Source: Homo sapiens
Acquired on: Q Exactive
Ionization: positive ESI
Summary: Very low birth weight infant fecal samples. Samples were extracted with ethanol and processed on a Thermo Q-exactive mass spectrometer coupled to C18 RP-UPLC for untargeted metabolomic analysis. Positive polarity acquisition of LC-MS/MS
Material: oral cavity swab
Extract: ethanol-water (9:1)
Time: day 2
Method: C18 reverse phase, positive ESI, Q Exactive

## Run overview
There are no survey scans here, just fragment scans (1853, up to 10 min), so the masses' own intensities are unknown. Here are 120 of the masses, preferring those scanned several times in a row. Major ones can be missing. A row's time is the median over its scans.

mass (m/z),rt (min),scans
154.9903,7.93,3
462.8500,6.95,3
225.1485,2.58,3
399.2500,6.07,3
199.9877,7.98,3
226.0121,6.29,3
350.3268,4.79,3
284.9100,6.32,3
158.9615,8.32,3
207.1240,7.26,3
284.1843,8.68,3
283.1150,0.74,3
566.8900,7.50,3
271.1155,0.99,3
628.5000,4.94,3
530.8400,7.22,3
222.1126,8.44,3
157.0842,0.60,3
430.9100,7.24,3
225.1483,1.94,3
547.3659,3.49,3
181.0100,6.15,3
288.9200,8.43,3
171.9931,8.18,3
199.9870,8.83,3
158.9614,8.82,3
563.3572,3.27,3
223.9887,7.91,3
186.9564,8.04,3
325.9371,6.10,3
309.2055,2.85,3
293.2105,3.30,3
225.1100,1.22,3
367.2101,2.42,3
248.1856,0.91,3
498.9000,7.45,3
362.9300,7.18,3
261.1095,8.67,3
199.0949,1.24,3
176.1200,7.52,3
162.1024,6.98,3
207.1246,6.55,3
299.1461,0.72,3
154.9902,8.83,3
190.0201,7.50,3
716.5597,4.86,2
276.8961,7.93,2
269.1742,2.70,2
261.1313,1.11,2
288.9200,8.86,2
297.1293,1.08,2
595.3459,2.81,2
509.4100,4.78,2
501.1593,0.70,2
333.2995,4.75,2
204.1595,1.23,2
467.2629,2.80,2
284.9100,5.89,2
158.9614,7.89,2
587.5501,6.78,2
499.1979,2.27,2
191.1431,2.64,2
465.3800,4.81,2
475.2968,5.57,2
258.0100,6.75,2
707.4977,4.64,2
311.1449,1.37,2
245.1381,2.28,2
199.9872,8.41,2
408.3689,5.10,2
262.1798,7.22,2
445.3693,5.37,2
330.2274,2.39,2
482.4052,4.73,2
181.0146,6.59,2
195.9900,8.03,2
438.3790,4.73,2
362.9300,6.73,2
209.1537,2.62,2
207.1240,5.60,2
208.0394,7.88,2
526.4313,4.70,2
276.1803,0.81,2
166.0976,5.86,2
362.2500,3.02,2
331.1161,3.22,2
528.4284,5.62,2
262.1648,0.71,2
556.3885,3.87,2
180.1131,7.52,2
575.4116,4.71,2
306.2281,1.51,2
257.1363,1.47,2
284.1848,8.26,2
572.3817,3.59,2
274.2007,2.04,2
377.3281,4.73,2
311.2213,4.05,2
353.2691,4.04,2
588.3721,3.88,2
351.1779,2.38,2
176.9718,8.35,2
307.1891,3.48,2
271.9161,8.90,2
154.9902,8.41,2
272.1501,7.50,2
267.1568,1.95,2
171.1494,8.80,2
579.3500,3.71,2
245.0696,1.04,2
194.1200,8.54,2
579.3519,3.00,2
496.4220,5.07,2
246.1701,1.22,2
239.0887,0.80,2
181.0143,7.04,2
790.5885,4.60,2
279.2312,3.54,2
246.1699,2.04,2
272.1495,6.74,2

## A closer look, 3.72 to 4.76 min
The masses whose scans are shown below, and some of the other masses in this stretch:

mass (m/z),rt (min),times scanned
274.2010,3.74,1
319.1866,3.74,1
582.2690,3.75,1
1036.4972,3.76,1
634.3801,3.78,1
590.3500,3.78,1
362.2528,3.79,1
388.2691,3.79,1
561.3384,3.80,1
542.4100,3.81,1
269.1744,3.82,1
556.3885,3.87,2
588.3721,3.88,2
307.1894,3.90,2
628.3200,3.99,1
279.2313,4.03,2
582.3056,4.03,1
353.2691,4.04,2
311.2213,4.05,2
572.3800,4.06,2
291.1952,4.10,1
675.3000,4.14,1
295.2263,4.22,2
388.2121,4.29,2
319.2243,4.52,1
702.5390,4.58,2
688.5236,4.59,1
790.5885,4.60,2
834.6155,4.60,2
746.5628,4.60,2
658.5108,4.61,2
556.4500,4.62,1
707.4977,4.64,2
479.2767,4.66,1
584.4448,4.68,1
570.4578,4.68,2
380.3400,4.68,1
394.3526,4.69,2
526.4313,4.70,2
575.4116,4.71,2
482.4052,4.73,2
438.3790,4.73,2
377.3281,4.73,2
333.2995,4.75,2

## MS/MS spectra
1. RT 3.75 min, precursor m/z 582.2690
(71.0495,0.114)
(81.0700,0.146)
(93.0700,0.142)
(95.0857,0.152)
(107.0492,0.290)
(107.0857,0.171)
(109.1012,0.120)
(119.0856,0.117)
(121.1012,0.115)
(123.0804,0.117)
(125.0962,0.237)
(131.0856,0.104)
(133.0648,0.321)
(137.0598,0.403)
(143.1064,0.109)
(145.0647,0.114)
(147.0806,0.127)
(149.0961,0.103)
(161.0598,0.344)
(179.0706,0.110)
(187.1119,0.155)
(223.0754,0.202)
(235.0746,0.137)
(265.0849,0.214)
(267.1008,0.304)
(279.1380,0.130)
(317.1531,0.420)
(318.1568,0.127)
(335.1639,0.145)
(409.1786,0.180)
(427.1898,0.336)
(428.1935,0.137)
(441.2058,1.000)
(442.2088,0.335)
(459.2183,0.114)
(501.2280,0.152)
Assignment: Fragments with one fitting formula: 131.0856 C10H11+, 121.1012 C9H13+, 119.0856 C9H11+, 109.1012 C8H13+, 107.0857 C8H11+, 95.0857 C7H11+, 93.0700 C7H9+, 81.0700 C6H9+, 71.0495 C4H7O+.

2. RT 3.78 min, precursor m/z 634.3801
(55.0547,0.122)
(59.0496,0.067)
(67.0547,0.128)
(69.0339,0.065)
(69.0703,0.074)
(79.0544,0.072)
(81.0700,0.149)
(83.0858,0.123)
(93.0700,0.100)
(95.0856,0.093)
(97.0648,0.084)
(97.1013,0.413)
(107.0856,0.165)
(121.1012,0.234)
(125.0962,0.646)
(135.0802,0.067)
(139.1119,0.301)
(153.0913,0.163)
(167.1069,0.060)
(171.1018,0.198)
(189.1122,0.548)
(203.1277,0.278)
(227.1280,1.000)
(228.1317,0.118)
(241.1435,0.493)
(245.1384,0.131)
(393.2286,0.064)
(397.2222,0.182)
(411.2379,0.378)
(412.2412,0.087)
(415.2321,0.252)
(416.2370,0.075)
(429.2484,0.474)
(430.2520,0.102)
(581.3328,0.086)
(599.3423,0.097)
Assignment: Tentative composition C31H56NO12+.
Assigned peaks:
599.3423 C31H51O11+ (loss of H2O + NH3)
581.3328 C31H49O10+ (loss of 2 H2O + NH3)
429.2484 C22H37O8+
415.2321 C21H35O8+
411.2379 C22H35O7+
397.2222 C21H33O7+
245.1384 C12H21O5+
241.1435 C13H21O4+
227.1280 C12H19O4+
203.1277 C10H19O4+
189.1122 C9H17O4+
171.1018 C9H15O3+
167.1069 C10H15O2+
153.0913 C9H13O2+
139.1119 C9H15O+
135.0802 C9H11O+
125.0962 C8H13O+
121.1012 C9H13+
107.0856 C8H11+
97.1013 C7H13+
97.0648 C6H9O+
95.0856 C7H11+
93.0700 C7H9+
83.0858 C6H11+
81.0700 C6H9+
79.0544 C6H7+
69.0703 C5H9+
69.0339 C4H5O+
67.0547 C5H7+
59.0496 C3H7O+
55.0547 C4H7+

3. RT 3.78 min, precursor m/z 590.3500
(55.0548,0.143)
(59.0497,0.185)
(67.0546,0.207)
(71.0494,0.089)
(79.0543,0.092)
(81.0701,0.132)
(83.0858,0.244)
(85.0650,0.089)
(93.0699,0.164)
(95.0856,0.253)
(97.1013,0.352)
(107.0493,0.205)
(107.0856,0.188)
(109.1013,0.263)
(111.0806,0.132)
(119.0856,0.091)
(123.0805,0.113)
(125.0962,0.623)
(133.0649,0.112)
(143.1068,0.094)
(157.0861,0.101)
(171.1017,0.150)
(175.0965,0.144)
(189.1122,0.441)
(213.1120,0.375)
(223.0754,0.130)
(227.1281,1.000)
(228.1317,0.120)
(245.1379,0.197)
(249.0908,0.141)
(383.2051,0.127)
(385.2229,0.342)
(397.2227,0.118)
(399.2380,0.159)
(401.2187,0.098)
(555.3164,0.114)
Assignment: Fragments with one fitting formula: 119.0856 C9H11+, 109.1013 C8H13+, 107.0856 C8H11+, 97.1013 C7H13+, 95.0856 C7H11+, 93.0699 C7H9+, 83.0858 C6H11+, 81.0701 C6H9+, 79.0543 C6H7+, 67.0546 C5H7+, 59.0497 C3H7O+, 55.0548 C4H7+. Candidate ion formulas, none certain: C36H48NO6+ 0.08.

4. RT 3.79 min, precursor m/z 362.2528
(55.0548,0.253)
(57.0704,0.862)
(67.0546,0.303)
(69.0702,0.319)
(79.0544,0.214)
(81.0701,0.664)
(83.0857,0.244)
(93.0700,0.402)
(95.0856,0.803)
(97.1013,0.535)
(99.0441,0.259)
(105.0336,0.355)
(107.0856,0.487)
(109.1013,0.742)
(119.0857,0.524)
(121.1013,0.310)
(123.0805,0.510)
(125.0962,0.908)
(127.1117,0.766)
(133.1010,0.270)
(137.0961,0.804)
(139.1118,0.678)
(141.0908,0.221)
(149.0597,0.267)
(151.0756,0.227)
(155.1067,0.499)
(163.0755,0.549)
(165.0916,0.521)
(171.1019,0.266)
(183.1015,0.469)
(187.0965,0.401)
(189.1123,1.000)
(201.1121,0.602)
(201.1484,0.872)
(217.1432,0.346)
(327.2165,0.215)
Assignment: C18H36NO6+; most likely C18H32O6 as [M+NH4]+. No structure assigned. This scan alone may not settle the call.
Assigned peaks:
327.2165 C18H31O5+ (loss of H2O + NH3)
217.1432 C11H21O4+ (loss of C7H15NO2)
201.1484 C11H21O3+ (loss of C7H15NO3)
201.1121 C10H17O4+ (loss of C8H19NO2)
189.1123 C9H17O4+ (loss of C9H19NO2)
187.0965 C9H15O4+ (loss of C9H21NO2)
183.1015 C10H15O3+
171.1019 C9H15O3+ (loss of C9H21NO3)
165.0916 C10H13O2+
163.0755 C10H11O2+
155.1067 C9H15O2+
151.0756 C9H11O2+
149.0597 C9H9O2+
141.0908 C8H13O2+
139.1118 C9H15O+
137.0961 C9H13O+
133.1010 C10H13+
127.1117 C8H15O+
125.0962 C8H13O+
123.0805 C8H11O+
121.1013 C9H13+
119.0857 C9H11+
109.1013 C8H13+
107.0856 C8H11+
105.0336 C7H5O+
99.0441 C5H7O2+
97.1013 C7H13+
95.0856 C7H11+
93.0700 C7H9+
83.0857 C6H11+
81.0701 C6H9+
79.0544 C6H7+
69.0702 C5H9+
67.0546 C5H7+
57.0704 C4H9+
55.0548 C4H7+

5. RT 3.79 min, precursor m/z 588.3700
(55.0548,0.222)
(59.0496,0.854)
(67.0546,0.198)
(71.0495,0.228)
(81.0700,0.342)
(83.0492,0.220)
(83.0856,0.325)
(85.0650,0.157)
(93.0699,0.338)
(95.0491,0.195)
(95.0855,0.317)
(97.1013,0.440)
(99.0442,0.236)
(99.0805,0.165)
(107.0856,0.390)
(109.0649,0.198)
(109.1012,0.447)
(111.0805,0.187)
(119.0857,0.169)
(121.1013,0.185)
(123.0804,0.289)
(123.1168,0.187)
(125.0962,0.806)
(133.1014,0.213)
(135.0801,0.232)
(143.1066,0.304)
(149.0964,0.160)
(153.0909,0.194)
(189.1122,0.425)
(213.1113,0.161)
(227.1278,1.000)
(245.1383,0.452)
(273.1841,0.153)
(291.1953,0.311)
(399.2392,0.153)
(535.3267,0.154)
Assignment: C30H54NO10+; most likely C30H50O10 as [M+NH4]+. No structure assigned.
Assigned peaks:
535.3267 C30H47O8+ (loss of 2 H2O + NH3)
399.2392 C21H35O7+ (loss of C9H19NO3)
291.1953 C18H27O3+
273.1841 C18H25O2+
245.1383 C12H21O5+
227.1278 C12H19O4+
213.1113 C11H17O4+
189.1122 C9H17O4+
153.0909 C9H13O2+
149.0964 C10H13O+
143.1066 C8H15O2+
135.0801 C9H11O+
133.1014 C10H13+
125.0962 C8H13O+
123.1168 C9H15+
123.0804 C8H11O+
121.1013 C9H13+
119.0857 C9H11+
111.0805 C7H11O+
109.1012 C8H13+
109.0649 C7H9O+
107.0856 C8H11+
99.0805 C6H11O+
99.0442 C5H7O2+
97.1013 C7H13+
95.0855 C7H11+
95.0491 C6H7O+
93.0699 C7H9+
85.0650 C5H9O+
83.0856 C6H11+
83.0492 C5H7O+
81.0700 C6H9+
71.0495 C4H7O+
67.0546 C5H7+
59.0496 C3H7O+
55.0548 C4H7+

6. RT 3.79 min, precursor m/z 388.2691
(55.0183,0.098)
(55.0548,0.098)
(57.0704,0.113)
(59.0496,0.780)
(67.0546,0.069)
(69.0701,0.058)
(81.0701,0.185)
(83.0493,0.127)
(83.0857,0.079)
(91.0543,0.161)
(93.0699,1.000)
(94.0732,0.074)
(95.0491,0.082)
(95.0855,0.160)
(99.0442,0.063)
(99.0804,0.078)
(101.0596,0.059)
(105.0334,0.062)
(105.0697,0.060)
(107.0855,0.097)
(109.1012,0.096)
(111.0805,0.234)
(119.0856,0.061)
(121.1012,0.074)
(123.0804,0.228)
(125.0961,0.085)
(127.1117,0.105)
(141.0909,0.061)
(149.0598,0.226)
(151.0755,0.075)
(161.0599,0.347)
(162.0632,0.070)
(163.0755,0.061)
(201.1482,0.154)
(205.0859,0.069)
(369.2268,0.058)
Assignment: C20H38NO6+; most likely C20H34O6 as [M+NH4]+. No structure assigned.
Assigned peaks:
205.0859 C12H13O3+
201.1482 C11H21O3+ (loss of C9H17NO3)
163.0755 C10H11O2+
161.0599 C10H9O2+
151.0755 C9H11O2+
149.0598 C9H9O2+
141.0909 C8H13O2+
127.1117 C8H15O+
125.0961 C8H13O+
123.0804 C8H11O+
121.1012 C9H13+
119.0856 C9H11+
111.0805 C7H11O+
109.1012 C8H13+
107.0855 C8H11+
105.0697 C8H9+
105.0334 C7H5O+
101.0596 C5H9O2+
99.0804 C6H11O+
99.0442 C5H7O2+
95.0855 C7H11+
95.0491 C6H7O+
93.0699 C7H9+
91.0543 C7H7+
83.0857 C6H11+
83.0493 C5H7O+
81.0701 C6H9+
69.0701 C5H9+
67.0546 C5H7+
59.0496 C3H7O+
57.0704 C4H9+
55.0548 C4H7+
55.0183 C3H3O+

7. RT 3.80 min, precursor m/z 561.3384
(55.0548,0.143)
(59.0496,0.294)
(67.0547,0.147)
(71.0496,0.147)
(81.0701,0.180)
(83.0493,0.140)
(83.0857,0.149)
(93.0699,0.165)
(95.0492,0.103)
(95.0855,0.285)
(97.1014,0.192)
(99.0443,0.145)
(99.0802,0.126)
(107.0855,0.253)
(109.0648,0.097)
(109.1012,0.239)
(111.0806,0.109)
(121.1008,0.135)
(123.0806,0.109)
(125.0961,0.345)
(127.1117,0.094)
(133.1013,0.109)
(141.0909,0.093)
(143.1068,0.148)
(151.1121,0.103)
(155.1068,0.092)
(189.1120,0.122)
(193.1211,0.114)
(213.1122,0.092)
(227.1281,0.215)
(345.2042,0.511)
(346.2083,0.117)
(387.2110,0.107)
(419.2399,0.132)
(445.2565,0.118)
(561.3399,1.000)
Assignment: Tentative composition C30H50NaO8+. Another ion of the same compound would help confirm this.
Assigned peaks:
561.3399 C30H50NaO8+ precursor
445.2565 C24H38NaO6+ (loss of C6H12O2)
419.2399 C22H36NaO6+ (loss of C8H14O2)
227.1281 C12H19O4+
213.1122 C11H17O4+
189.1120 C9H17O4+
155.1068 C9H15O2+
151.1121 C10H15O+
143.1068 C8H15O2+
141.0909 C8H13O2+
133.1013 C10H13+
127.1117 C8H15O+
125.0961 C8H13O+
123.0806 C8H11O+
121.1008 C9H13+
111.0806 C7H11O+
109.1012 C8H13+
109.0648 C7H9O+
107.0855 C8H11+
99.0802 C6H11O+
99.0443 C5H7O2+
97.1014 C7H13+
95.0855 C7H11+
95.0492 C6H7O+
93.0699 C7H9+
83.0857 C6H11+
83.0493 C5H7O+
81.0701 C6H9+
71.0496 C4H7O+
67.0547 C5H7+
59.0496 C3H7O+
55.0548 C4H7+

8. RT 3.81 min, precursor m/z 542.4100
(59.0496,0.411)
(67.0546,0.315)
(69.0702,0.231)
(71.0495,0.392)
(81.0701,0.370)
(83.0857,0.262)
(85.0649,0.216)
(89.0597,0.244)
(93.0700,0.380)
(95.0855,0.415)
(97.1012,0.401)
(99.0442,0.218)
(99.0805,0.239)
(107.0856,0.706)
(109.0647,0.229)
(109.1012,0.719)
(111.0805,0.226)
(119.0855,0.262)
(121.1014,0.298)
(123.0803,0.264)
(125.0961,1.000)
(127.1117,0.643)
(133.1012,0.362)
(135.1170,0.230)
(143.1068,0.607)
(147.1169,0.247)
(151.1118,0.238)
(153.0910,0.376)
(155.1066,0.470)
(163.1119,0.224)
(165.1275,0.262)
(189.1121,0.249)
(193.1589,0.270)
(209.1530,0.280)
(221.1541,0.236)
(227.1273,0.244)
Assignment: Tentatively Pseudodehydrothyrsiferol, C=C(CCC(O)C1(C)CCC(C(C)(C)O)O1)C1CCC2OC(C3(C)CCC(C(C)(C)O)O3)CCC2(C)O1 or a related isomer (C30H52O7, [M+NH4]+). Class: Prenol lipids.
Assigned peaks:
227.1273 C12H19O4+
221.1541 C14H21O2+
209.1530 C13H21O2+
193.1589 C13H21O+
189.1121 C9H17O4+
165.1275 C11H17O+
163.1119 C11H15O+
155.1066 C9H15O2+
153.0910 C9H13O2+
151.1118 C10H15O+
147.1169 C11H15+
143.1068 C8H15O2+
135.1170 C10H15+
133.1012 C10H13+
127.1117 C8H15O+
125.0961 C8H13O+
123.0803 C8H11O+
121.1014 C9H13+
119.0855 C9H11+
111.0805 C7H11O+
109.1012 C8H13+
109.0647 C7H9O+
107.0856 C8H11+
99.0805 C6H11O+
99.0442 C5H7O2+
97.1012 C7H13+
95.0855 C7H11+
93.0700 C7H9+
85.0649 C5H9O+
83.0857 C6H11+
81.0701 C6H9+
71.0495 C4H7O+
69.0702 C5H9+
67.0546 C5H7+
59.0496 C3H7O+
Candidates for C30H52O7 [M+NH4]+, with the chance of each:
Pseudodehydrothyrsiferol, C=C(CCC(O)C1(C)CCC(C(C)(C)O)O1)C1CCC2OC(C3(C)CCC(C(C)(C)O)O3)CCC2(C)O1, p=29%
CC(CO)C1CCC(C)(C2CCC(C)(C3CCC(C4(C)CCC(C5(C)CCC(C(C)(C)O)O5)O4)O3)O2)O1, p=6%
other, p=65%

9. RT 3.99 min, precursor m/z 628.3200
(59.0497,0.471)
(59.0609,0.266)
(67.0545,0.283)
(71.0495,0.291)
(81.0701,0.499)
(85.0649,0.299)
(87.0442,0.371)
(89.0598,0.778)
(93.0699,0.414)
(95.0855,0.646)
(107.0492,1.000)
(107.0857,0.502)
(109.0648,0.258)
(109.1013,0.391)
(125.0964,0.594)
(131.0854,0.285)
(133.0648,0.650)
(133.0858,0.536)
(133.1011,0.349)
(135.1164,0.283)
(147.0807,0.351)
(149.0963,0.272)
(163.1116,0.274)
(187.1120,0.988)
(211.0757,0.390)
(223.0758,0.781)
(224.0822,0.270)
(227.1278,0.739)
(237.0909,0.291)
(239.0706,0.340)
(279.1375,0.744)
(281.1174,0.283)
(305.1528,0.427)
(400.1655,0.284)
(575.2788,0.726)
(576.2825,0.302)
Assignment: Fragments with one fitting formula: 135.1164 C10H15+, 133.1011 C10H13+, 131.0854 C10H11+, 109.1013 C8H13+, 107.0857 C8H11+, 95.0855 C7H11+, 93.0699 C7H9+, 89.0598 C4H9O2+, 87.0442 C4H7O2+, 81.0701 C6H9+, 71.0495 C4H7O+, 67.0545 C5H7+, 59.0609 C2H7N2+, 59.0497 C3H7O+.

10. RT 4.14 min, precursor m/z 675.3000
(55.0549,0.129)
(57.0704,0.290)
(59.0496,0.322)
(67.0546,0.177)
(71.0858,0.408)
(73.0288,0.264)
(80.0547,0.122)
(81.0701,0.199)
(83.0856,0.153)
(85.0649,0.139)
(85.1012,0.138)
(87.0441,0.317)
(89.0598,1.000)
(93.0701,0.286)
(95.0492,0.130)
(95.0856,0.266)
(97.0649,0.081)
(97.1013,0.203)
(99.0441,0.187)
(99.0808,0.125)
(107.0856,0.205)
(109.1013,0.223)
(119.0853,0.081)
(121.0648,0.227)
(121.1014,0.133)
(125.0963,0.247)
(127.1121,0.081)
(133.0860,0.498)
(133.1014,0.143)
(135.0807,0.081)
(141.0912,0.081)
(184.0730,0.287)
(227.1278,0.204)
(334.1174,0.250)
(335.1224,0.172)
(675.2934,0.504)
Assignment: Fragments with one fitting formula: 133.1014 C10H13+, 127.1121 C8H15O+, 121.1014 C9H13+, 119.0853 C9H11+, 109.1013 C8H13+, 107.0856 C8H11+, 97.1013 C7H13+, 95.0856 C7H11+, 93.0701 C7H9+, 89.0598 C4H9O2+, 87.0441 C4H7O2+, 85.1012 C6H13+, 83.0856 C6H11+, 81.0701 C6H9+, 73.0288 C3H5O2+, 71.0858 C5H11+, 67.0546 C5H7+, 59.0496 C3H7O+, 57.0704 C4H9+, 55.0549 C4H7+. Candidate ion formulas, none certain: C35H47O13+ 0.32.

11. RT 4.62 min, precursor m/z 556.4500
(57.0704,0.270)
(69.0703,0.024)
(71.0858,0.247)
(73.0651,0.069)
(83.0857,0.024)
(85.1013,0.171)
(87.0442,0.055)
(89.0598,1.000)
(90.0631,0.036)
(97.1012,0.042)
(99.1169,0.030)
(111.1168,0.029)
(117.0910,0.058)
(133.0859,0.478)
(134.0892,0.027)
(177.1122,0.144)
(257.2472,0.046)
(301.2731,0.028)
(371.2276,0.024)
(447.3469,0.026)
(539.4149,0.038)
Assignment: Fragments with one fitting formula: 89.0598 C4H9O2+, 87.0442 C4H7O2+, 85.1013 C6H13+, 71.0858 C5H11+, 57.0704 C4H9+.

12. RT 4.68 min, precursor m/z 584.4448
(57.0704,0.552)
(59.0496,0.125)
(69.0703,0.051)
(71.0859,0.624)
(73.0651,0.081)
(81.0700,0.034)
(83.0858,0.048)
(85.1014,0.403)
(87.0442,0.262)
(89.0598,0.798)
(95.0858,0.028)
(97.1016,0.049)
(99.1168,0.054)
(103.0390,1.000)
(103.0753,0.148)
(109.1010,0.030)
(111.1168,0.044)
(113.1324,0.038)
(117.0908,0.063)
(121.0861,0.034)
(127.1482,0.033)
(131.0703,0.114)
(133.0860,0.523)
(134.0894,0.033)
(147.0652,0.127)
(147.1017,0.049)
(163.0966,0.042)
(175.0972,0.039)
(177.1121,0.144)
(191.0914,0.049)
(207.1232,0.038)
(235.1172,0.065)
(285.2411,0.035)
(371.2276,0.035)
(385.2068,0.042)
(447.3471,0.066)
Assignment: Fragments with one fitting formula: 103.0390 C4H7O3+, 99.1168 C7H15+, 89.0598 C4H9O2+, 87.0442 C4H7O2+, 85.1014 C6H13+, 73.0651 C4H9O+, 71.0859 C5H11+, 69.0703 C5H9+, 59.0496 C3H7O+, 57.0704 C4H9+.

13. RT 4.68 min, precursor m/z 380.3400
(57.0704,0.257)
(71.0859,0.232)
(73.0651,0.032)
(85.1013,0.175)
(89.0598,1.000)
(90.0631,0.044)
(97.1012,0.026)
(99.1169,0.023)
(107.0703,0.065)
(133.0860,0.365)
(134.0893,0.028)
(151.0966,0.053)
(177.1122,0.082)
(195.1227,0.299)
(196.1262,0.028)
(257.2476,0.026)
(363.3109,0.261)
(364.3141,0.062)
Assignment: [M+NH4]+ of C20H42O5; probably 3,6,9,12-Tetraoxatetracosan-1-ol, CCCCCCCCCCCCOCCOCCOCCOCCO or a near isomer. Class: Organooxygen compounds.
Assigned peaks:
363.3109 C20H43O5+ (loss of NH3)
195.1227 C8H19O5+ (loss of C12H27N)
151.0966 C6H15O4+
107.0703 C4H11O3+
85.1013 C6H13+
71.0859 C5H11+
57.0704 C4H9+

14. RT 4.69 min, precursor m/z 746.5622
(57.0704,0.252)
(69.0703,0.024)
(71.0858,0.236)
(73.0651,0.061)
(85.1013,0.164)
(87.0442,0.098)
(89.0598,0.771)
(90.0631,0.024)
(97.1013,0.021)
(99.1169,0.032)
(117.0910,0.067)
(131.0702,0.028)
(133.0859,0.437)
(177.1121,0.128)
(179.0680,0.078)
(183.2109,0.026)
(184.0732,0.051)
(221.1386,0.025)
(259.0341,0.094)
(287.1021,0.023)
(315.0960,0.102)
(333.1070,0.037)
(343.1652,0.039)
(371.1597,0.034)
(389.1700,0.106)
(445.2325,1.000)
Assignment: Tentative composition C37H80NO13+. Class: Organooxygen compounds.
Assigned peaks:
177.1121 C8H17O4+
133.0859 C6H13O3+
117.0910 C6H13O2+
89.0598 C4H9O2+
87.0442 C4H7O2+
85.1013 C6H13+
73.0651 C4H9O+
71.0858 C5H11+
57.0704 C4H9+

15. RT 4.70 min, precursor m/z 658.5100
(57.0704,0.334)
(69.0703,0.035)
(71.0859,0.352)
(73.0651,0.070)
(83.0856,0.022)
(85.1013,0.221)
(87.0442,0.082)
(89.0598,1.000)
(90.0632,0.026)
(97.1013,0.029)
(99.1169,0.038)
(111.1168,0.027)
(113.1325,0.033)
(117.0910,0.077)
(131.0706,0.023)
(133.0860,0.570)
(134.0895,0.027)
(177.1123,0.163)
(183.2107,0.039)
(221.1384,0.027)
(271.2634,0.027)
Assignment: Tentatively C13-Alcohol-10-ethoxylate, CCCCCCCCCCCCCOCCOCCOCCOCCOCCOCCOCCOCCOCCOCCO or a related isomer (C33H68O11, [M+NH4]+). Class: Organooxygen compounds.
Assigned peaks:
177.1123 C8H17O4+
133.0860 C6H13O3+
117.0910 C6H13O2+
89.0598 C4H9O2+
87.0442 C4H7O2+
85.1013 C6H13+
73.0651 C4H9O+
71.0859 C5H11+
57.0704 C4H9+
Candidates for C33H68O11 [M+NH4]+, with the chance of each:
C13-Alcohol-10-ethoxylate, CCCCCCCCCCCCCOCCOCCOCCOCCOCCOCCOCCOCCOCCOCCO, p=38%
CC(C)CCCCCCCCCCOCCOCCOCCOCCOCCOCCOCCOCCOCCOCCO, p=4%
other, p=58%

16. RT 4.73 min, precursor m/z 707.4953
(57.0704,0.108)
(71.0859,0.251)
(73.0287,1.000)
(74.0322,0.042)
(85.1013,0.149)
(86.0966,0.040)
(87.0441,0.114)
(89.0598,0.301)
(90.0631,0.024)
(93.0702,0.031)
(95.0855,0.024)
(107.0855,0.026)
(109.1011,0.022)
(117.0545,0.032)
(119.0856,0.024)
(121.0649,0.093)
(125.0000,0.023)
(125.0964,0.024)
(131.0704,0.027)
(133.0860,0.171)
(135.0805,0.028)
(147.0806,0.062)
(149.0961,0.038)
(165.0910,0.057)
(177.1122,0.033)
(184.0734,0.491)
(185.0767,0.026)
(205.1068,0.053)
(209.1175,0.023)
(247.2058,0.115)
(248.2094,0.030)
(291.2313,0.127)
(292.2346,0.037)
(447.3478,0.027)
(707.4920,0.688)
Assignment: Fragments with one fitting formula: 89.0598 C4H9O2+, 87.0441 C4H7O2+, 85.1013 C6H13+, 73.0287 C3H5O2+, 71.0859 C5H11+, 57.0704 C4H9+.

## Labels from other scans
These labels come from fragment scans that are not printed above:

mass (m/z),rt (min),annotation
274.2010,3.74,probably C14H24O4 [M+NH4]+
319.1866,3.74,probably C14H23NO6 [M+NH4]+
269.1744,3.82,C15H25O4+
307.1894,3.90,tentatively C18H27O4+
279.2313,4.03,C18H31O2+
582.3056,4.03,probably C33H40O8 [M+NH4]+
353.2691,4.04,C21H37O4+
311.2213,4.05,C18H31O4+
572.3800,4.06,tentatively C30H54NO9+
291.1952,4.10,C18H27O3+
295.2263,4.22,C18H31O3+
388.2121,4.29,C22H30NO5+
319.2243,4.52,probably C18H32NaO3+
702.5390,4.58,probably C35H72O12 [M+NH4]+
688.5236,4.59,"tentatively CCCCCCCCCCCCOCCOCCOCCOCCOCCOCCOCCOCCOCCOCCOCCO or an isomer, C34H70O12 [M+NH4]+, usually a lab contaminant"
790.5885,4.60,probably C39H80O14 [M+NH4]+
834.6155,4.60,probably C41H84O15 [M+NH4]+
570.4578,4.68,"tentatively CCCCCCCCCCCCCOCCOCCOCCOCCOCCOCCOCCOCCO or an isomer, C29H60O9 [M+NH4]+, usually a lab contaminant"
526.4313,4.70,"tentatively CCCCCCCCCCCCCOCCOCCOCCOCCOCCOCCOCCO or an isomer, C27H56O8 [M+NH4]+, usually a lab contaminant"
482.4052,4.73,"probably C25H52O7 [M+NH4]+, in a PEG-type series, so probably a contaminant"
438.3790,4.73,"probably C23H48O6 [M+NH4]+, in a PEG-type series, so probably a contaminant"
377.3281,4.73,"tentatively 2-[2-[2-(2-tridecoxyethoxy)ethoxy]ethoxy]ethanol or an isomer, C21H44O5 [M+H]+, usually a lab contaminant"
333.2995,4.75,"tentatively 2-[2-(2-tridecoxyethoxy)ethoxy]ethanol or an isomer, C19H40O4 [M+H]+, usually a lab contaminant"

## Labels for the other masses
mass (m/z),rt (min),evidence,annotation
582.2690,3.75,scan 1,no label
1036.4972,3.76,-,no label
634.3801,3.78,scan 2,tentatively C31H56NO12+
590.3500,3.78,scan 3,no label
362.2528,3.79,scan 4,probably C18H32O6 [M+NH4]+
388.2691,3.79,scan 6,probably C20H34O6 [M+NH4]+
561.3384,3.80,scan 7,tentatively C30H50NaO8+
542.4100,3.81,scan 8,"tentatively Pseudodehydrothyrsiferol or an isomer, C30H52O7 [M+NH4]+"
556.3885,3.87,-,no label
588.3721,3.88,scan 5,probably C30H50O10 [M+NH4]+
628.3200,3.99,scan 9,no label
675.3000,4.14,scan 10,no label
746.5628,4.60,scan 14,tentatively C37H80NO13+
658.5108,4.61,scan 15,"tentatively C13-Alcohol-10-ethoxylate or an isomer, C33H68O11 [M+NH4]+, usually a lab contaminant"
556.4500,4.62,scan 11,no label
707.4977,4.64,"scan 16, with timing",probably [M+Na]+ of the molecule that gives 702.5390 (C35H72O12)
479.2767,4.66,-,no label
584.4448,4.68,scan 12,no label
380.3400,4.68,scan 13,"likely 3,6,9,12-Tetraoxatetracosan-1-ol or an isomer, C20H42O5 [M+NH4]+, usually a lab contaminant"
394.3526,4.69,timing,"probably [M+NH4]+ of the molecule that gives 377.3281 (C21H44O5), usually a lab contaminant"
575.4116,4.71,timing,"probably [M+Na]+ of the molecule that gives 570.4578 (tentatively CCCCCCCCCCCCCOCCOCCOCCOCCOCCOCCOCCOCCO or an isomer), usually a lab contaminant"

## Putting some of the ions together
- At 4.58 min, 2 masses probably come from one molecule, C35H72O12: 702.5390 [M+NH4]+ and 707.4977 [M+Na]+.
- At 4.68 min, 2 masses probably come from one molecule, tentatively CCCCCCCCCCCCCOCCOCCOCCOCCOCCOCCOCCOCCO or an isomer (C29H60O9), usually a lab contaminant: 570.4578 [M+NH4]+ and 575.4116 [M+Na]+.
- At 4.73 min, 2 masses probably come from one molecule, tentatively 2-[2-[2-(2-tridecoxyethoxy)ethoxy]ethoxy]ethanol or an isomer (C21H44O5), usually a lab contaminant: 377.3281 [M+H]+ and 394.3526 [M+NH4]+.